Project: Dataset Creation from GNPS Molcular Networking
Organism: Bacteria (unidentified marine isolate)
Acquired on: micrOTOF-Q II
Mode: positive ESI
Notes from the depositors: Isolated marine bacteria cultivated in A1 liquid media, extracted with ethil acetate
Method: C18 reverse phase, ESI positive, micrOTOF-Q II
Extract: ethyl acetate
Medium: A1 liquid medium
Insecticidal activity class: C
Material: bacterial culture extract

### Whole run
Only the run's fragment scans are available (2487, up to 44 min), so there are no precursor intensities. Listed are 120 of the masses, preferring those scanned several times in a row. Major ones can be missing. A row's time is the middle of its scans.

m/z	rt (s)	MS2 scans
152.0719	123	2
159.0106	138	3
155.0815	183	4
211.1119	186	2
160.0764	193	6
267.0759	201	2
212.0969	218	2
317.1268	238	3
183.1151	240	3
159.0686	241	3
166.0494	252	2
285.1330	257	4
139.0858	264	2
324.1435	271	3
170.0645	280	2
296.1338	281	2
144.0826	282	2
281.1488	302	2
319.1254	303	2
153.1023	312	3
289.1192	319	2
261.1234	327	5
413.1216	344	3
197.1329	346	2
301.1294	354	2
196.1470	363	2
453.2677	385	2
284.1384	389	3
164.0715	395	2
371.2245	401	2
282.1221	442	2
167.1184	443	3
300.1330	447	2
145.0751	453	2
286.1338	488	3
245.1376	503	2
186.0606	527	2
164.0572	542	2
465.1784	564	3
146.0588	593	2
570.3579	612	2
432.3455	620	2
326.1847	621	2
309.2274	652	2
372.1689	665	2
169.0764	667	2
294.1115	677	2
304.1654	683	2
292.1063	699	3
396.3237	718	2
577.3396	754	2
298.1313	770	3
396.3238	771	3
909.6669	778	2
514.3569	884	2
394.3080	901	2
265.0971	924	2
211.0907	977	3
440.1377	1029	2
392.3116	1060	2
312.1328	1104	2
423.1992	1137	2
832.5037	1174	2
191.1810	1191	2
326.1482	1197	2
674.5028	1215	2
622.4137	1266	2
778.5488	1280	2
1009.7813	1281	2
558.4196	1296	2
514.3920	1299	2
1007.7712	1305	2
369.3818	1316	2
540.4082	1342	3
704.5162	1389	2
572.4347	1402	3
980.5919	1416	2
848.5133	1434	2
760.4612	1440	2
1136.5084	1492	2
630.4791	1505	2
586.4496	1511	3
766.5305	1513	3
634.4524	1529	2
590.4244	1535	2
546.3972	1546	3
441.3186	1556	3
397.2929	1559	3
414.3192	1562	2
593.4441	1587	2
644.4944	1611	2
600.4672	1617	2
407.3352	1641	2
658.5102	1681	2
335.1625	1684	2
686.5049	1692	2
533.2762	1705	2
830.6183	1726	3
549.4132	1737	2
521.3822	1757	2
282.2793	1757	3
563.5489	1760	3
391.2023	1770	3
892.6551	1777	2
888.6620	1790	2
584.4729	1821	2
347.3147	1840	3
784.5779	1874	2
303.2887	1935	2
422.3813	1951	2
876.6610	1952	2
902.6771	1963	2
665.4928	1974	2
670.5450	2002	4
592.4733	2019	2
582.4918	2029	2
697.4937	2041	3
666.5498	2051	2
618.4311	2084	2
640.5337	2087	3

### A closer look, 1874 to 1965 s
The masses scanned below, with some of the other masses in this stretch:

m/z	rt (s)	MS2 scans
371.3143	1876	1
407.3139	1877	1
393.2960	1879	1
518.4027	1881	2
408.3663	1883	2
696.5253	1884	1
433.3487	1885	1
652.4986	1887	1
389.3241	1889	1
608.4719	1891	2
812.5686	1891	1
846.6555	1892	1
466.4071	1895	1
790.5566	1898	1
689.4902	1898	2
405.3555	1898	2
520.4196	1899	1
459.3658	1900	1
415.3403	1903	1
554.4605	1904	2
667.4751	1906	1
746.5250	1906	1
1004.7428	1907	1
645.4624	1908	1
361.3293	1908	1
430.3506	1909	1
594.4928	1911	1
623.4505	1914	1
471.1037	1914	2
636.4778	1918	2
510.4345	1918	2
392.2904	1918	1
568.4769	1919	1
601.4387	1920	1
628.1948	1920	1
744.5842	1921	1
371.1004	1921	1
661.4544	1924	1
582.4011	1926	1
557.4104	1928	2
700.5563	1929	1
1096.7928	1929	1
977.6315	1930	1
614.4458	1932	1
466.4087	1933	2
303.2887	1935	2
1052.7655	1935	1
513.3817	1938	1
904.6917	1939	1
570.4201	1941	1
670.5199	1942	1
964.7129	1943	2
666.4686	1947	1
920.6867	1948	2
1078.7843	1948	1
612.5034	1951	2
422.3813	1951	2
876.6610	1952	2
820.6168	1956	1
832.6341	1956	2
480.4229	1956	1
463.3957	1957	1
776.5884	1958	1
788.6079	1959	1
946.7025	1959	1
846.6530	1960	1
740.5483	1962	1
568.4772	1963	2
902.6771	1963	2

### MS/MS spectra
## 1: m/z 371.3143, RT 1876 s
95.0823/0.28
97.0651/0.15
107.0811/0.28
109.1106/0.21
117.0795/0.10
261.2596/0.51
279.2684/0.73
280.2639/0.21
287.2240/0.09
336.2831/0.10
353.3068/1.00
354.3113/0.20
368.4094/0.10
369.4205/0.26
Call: Ion formula probably C22H43O4+.

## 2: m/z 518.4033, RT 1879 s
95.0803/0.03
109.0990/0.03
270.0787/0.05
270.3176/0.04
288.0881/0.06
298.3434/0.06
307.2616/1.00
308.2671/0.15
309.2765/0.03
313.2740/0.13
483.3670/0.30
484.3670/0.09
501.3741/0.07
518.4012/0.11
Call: Neutral losses: H2O + NH3 to 483.3670. Fragment formulas: 501.3741 C28H53O7+, 483.3670 C28H51O6+, 313.2740 C19H37O3+. Likely formula C28H52O7 ([M+NH4]+, ion C28H56NO7+). Much of the strong signal is not assigned to this ion.

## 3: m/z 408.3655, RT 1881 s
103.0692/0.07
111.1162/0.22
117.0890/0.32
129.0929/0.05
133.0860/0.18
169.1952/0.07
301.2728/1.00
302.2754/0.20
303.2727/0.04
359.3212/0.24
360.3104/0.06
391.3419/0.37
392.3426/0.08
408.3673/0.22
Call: Fragment formulas: 391.3419 C22H47O5+, 117.0890 C6H13O2+, 111.1162 C8H15+. Likely formula C22H46O5 ([M+NH4]+, ion C22H50NO5+). Much of the strong signal is not assigned to this ion.

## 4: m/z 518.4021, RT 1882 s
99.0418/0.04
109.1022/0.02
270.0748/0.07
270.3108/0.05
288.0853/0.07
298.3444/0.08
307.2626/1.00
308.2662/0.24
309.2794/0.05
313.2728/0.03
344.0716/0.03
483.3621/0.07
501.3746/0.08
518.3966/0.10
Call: Assigned product ions: 501.3746 C28H53O7+, 483.3621 C28H51O6+, 298.3444 C20H44N+. Likely formula C28H52O7 ([M+NH4]+, ion C28H56NO7+). Much of the strong signal is not assigned to this ion.

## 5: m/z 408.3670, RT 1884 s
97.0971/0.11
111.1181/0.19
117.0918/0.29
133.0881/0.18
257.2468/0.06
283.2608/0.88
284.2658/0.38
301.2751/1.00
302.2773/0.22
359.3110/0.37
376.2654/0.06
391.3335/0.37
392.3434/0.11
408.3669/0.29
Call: Fragment formulas: 359.3110 C21H43O4+, 117.0918 C6H13O2+, 111.1181 C8H15+. Likely formula C22H46O5 ([M+NH4]+, ion C22H50NO5+). Much of the strong signal is not assigned to this ion.

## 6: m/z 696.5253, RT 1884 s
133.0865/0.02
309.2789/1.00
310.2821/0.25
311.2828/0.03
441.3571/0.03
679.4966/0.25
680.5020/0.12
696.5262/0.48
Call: Neutral losses: NH3 to 679.4966. Assigned product ions: 679.4966 C36H71O11+, 309.2789 C20H37O2+. Tentatively CCCCCCCCC=CCCCCCCCC(=O)OCCOCCOCCOCCOCCOCCOCCOCCOCCO or a related isomer (C36H70O11, [M+NH4]+). Likely class: Fatty Acyls.

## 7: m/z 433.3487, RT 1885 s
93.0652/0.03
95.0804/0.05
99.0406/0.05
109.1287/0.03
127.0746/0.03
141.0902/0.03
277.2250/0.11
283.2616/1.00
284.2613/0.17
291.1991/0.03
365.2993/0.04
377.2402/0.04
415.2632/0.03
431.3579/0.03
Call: Tentative formulas, best first: C24H50O4P+ 0.08. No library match.

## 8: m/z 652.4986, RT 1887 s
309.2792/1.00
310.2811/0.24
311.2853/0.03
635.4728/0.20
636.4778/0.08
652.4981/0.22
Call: Neutral losses: NH3 to 635.4728. Peaks explained: 635.4728 C34H67O10+, 309.2792 C20H37O2+. Tentatively CCCCCCCCC=CCCCCCCCC(=O)OCCOCCOCCOCCOCCOCCOCCOCCO or a related isomer (C34H66O10, [M+NH4]+). Likely class: Fatty Acyls.

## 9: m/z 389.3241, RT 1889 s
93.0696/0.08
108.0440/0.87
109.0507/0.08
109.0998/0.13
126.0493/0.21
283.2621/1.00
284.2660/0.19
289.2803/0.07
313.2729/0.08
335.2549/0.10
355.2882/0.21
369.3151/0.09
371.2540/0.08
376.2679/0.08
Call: Peaks explained: 313.2729 C19H37O3+, 283.2621 C18H35O2+, 109.0998 C8H13+. Ion formula probably C22H45O5+. Much of the strong signal is not assigned to this ion.

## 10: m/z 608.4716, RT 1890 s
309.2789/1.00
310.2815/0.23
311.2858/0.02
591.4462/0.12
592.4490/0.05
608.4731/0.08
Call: Peaks explained: 591.4462 C32H63O9+, 309.2789 C20H37O2+. Likely formula C32H62O9 ([M+NH4]+, ion C32H66NO9+). Likely class: Fatty Acyls.
Chance of each structure for C32H62O9 [M+NH4]+:
- CCCCCCCCC=CCCCCCCCC(=O)OCCOCCOCCOCCOCCOCCOCCO (in silico): 0.17
- other: 0.83

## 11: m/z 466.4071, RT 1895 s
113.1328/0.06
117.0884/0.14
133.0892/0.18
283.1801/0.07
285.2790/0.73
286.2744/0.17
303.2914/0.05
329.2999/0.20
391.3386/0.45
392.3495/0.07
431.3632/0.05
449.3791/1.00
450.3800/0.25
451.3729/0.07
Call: Neutral losses: NH3 to 449.3791. Low-mass fragments fit 113.1328 C8H17+. No formula scored well. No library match.

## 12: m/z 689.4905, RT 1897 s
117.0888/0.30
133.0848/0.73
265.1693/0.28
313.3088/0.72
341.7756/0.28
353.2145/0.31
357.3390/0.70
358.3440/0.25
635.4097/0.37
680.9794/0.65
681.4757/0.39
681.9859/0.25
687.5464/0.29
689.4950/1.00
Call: Assigned ions: 353.2145 C16H33O8+, 313.3088 C20H41O2+. Ion formula probably C36H74KO9+.

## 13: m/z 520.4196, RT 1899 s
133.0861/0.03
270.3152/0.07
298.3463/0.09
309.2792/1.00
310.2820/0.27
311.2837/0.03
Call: Likely formula C28H54O7 ([M+NH4]+, ion C28H58NO7+). Much of the strong signal is not assigned to this ion.

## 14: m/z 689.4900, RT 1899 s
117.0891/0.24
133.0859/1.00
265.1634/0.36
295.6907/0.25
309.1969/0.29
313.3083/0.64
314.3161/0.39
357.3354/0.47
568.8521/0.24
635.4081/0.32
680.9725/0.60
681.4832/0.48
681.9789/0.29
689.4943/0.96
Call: Ion formula probably C36H74KO9+.
Chance of each structure for C36H74O9 [M+K]+:
- CCCCCCCCCCCCCCCCOCCOCCOCCOCCOCCOCCOCCOCCOCCCC: 0.18
- CCCCCCCCCCCCCCCCCCOCCOCCOCCOCCOCCOCCOCCOCCOCC: 0.17
- other: 0.65

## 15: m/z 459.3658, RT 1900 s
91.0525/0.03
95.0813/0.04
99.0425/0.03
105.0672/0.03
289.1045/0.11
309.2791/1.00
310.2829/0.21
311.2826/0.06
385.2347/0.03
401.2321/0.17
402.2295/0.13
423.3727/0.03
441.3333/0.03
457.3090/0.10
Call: Probably FA 18:1 ester of tetraethylene glycol, C26H50O6, as [M+H]+.

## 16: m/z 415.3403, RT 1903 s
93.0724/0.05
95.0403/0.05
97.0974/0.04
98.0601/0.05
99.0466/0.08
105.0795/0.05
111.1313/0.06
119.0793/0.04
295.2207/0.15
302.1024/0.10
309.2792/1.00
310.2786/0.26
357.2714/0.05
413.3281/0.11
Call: [M+H]+ of C24H46O5; probably 2-[2-(2-hydroxyethoxy)ethoxy]ethyl (Z)-octadec-9-enoate, CCCCCCCCC=CCCCCCCCC(=O)OCCOCCOCCO or a near isomer.

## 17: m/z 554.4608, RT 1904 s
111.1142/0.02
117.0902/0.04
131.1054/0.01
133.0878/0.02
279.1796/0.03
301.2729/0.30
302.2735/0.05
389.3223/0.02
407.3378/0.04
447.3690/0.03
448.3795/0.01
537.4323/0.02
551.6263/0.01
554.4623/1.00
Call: Fragments: 407.3378 C22H47O6+, 301.2729 C18H37O3+, 117.0902 C6H13O2+. Likely formula C29H60O8 ([M+NH4]+, ion C29H64NO8+).

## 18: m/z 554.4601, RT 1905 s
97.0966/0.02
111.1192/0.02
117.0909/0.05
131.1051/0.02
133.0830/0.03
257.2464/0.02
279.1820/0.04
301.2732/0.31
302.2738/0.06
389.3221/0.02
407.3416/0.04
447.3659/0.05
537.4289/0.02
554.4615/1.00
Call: Assigned ions: 301.2732 C18H37O3+, 117.0909 C6H13O2+. Likely formula C29H60O8 ([M+NH4]+, ion C29H64NO8+).

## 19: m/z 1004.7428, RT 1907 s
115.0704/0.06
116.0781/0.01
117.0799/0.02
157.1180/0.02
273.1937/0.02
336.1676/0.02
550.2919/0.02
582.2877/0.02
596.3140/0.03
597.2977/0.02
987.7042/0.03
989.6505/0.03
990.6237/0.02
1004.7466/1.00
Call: Neutral losses: NH3 to 987.7042. No formula scored well. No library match.

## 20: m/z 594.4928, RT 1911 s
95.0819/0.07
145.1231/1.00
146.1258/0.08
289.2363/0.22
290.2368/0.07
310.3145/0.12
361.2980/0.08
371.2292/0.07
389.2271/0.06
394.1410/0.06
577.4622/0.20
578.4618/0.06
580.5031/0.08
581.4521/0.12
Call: Neutral losses: NH3 to 577.4622. Likely formula C32H64O8 ([M+NH4]+, ion C32H68NO8+). Likely class: Organooxygen compounds. This scan alone may not settle the call.
Chance of each structure for C32H64O8 [M+NH4]+:
- 1,6,11,16,21,26,31,36-octaoxacyclotetracontane, C1CCOCCCCOCCCCOCCCCOCCCCOCCCCOCCCCOCCCCOC1: 0.31
- other: 0.69

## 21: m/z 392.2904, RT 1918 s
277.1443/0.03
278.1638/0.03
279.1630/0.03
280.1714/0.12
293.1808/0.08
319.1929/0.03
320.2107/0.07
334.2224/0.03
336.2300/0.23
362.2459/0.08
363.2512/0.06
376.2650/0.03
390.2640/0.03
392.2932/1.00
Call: Tentative formulas, best first: C27H38NO+ 0.28. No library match.

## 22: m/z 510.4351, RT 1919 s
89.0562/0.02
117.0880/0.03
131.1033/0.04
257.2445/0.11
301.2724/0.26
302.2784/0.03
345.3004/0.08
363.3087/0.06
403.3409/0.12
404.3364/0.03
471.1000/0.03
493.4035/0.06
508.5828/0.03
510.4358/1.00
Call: Neutral losses: NH3 to 493.4035. Fragments: 493.4035 C27H57O7+, 363.3087 C20H43O5+, 257.2445 C16H33O2+. Likely formula C27H56O7 ([M+NH4]+, ion C27H60NO7+).

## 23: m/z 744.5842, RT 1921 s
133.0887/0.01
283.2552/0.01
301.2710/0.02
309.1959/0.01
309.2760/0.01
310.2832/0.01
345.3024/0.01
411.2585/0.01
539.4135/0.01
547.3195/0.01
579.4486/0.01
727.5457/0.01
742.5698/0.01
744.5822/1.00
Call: Tentative formulas, best first: C42H83NO7P+ 0.09. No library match.

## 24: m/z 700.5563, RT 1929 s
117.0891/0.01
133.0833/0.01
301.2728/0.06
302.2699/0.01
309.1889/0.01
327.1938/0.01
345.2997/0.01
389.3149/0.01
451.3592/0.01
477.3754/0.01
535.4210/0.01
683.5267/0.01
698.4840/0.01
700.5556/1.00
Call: Neutral losses: NH3 to 683.5267. Tentative formulas, best first: C42H74N3O5+ 0.08. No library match.

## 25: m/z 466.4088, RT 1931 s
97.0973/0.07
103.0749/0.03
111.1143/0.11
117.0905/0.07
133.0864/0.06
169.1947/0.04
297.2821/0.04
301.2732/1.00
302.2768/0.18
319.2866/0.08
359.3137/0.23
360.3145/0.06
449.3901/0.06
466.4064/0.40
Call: Assigned ions: 169.1947 C12H25+, 117.0905 C6H13O2+. Likely formula C25H52O6 ([M+NH4]+, ion C25H56NO6+). Much of the strong signal is not assigned to this ion.

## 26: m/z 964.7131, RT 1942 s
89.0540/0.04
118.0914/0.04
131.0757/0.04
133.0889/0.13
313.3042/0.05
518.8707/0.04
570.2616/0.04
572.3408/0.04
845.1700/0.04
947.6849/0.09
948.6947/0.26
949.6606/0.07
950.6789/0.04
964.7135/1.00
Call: Neutral losses: NH3 to 947.6849. No formula scored well. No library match.

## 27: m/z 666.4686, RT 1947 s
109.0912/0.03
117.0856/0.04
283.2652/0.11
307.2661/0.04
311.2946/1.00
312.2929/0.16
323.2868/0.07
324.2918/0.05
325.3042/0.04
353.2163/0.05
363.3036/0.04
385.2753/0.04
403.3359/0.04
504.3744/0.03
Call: Tentative formulas, best first: C34H69NO9P+ 0.09. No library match.

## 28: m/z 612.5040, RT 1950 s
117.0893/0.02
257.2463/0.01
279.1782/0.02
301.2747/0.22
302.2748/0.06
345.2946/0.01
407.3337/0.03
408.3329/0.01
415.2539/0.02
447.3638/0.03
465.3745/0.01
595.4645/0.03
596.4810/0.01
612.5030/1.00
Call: Peaks explained: 407.3337 C22H47O6+, 279.1782 C13H27O6+, 257.2463 C16H33O2+, 117.0893 C6H13O2+. Ion formula probably C32H70NO9+.

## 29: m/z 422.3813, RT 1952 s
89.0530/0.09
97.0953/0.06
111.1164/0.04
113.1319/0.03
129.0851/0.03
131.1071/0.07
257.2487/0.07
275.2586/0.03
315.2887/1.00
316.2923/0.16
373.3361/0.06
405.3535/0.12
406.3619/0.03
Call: Neutral losses: NH3 to 405.3535. Fragments: 405.3535 C23H49O5+, 131.1071 C7H15O2+, 111.1164 C8H15+. Likely formula C23H48O5 ([M+NH4]+, ion C23H52NO5+). Much of the strong signal is not assigned to this ion.

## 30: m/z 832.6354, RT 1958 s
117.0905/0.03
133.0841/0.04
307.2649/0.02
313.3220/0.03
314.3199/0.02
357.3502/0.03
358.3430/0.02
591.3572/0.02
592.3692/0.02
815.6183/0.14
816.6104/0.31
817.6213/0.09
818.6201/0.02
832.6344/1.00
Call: Likely formula C42H86O14 ([M+NH4]+, ion C42H90NO14+).

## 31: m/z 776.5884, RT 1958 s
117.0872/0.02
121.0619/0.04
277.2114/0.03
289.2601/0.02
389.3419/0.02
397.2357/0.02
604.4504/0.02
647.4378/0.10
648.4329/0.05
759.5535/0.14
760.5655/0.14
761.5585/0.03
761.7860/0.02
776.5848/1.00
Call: Neutral losses: NH3 to 759.5535. No formula scored well. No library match.

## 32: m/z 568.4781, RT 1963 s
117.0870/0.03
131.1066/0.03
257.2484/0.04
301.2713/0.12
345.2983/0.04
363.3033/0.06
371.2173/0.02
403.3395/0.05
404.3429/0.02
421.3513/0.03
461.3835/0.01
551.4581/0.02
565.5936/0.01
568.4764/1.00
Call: Assigned product ions: 421.3513 C23H49O6+, 301.2713 C18H37O3+, 257.2484 C16H33O2+. Likely formula C30H62O8 ([M+NH4]+, ion C30H66NO8+).

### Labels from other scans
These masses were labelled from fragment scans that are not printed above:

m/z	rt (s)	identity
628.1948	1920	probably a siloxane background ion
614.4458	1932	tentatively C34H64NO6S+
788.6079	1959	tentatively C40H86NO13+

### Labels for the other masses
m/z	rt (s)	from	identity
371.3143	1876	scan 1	tentatively C22H43O4+
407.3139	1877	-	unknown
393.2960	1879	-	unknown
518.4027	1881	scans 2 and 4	probably C28H52O7 [M+NH4]+ (the spectrum may be mixed)
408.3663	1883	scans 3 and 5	probably C22H46O5 [M+NH4]+ (the spectrum may be mixed), in a PEG-type series, so probably a contaminant
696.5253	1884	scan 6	tentatively CCCCCCCCC=CCCCCCCCC(=O)OCCOCCOCCOCCOCCOCCOCCOCCOCCO or an isomer, C36H70O11 [M+NH4]+, usually a lab contaminant
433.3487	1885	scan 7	unknown
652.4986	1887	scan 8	tentatively CCCCCCCCC=CCCCCCCCC(=O)OCCOCCOCCOCCOCCOCCOCCOCCO or an isomer, C34H66O10 [M+NH4]+, usually a lab contaminant
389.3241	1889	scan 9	tentatively C22H45O5+ (the spectrum may be mixed)
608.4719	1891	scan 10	probably C32H62O9 [M+NH4]+
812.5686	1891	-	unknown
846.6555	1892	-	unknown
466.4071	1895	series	likely an ethoxylated polymer, one of a series 44.026 Da apart in neutral mass
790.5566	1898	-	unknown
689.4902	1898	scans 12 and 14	tentatively C36H74KO9+, in a PEG-type series, so probably a contaminant
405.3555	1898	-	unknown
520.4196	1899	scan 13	probably C28H54O7 [M+NH4]+ (the spectrum may be mixed)
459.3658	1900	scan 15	likely FA 18:1 ester of tetraethylene glycol, C26H50O6 [M+H]+, usually a lab contaminant
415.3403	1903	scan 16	likely 2-[2-(2-hydroxyethoxy)ethoxy]ethyl (Z)-octadec-9-enoate or an isomer, C24H46O5 [M+H]+, usually a lab contaminant
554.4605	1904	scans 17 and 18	probably C29H60O8 [M+NH4]+, in a PEG-type series, so probably a contaminant
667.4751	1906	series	likely an ethoxylated polymer, one of a series 44.026 Da apart in neutral mass
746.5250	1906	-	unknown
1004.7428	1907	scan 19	unknown
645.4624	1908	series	likely an ethoxylated polymer, one of a series 44.026 Da apart in neutral mass
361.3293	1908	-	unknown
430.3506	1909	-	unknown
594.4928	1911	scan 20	probably C32H64O8 [M+NH4]+
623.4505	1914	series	likely an ethoxylated polymer, one of a series 44.026 Da apart in neutral mass
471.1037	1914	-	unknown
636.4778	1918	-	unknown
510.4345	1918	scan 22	probably C27H56O7 [M+NH4]+, in a PEG-type series, so probably a contaminant
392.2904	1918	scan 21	unknown
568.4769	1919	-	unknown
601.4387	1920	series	likely an ethoxylated polymer, one of a series 44.026 Da apart in neutral mass
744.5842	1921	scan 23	unknown
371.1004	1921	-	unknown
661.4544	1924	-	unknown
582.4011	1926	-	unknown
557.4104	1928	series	likely an ethoxylated polymer, one of a series 44.026 Da apart in neutral mass
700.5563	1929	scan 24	unknown
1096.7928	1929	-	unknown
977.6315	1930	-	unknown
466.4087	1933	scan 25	probably C25H52O6 [M+NH4]+ (the spectrum may be mixed), in a PEG-type series, so probably a contaminant
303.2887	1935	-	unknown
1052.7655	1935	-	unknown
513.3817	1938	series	likely an ethoxylated polymer, one of a series 44.026 Da apart in neutral mass
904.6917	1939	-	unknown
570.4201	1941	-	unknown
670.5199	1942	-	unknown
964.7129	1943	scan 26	unknown
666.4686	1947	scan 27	unknown
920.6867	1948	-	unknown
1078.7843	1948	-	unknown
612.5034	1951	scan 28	tentatively C32H70NO9+
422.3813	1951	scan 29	probably C23H48O5 [M+NH4]+ (the spectrum may be mixed), in a PEG-type series, so probably a contaminant
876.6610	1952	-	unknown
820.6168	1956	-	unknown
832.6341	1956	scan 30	probably C42H86O14 [M+NH4]+
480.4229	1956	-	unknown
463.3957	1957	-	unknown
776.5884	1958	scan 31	unknown
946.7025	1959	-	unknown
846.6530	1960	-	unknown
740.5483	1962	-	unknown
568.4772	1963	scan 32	probably C30H62O8 [M+NH4]+
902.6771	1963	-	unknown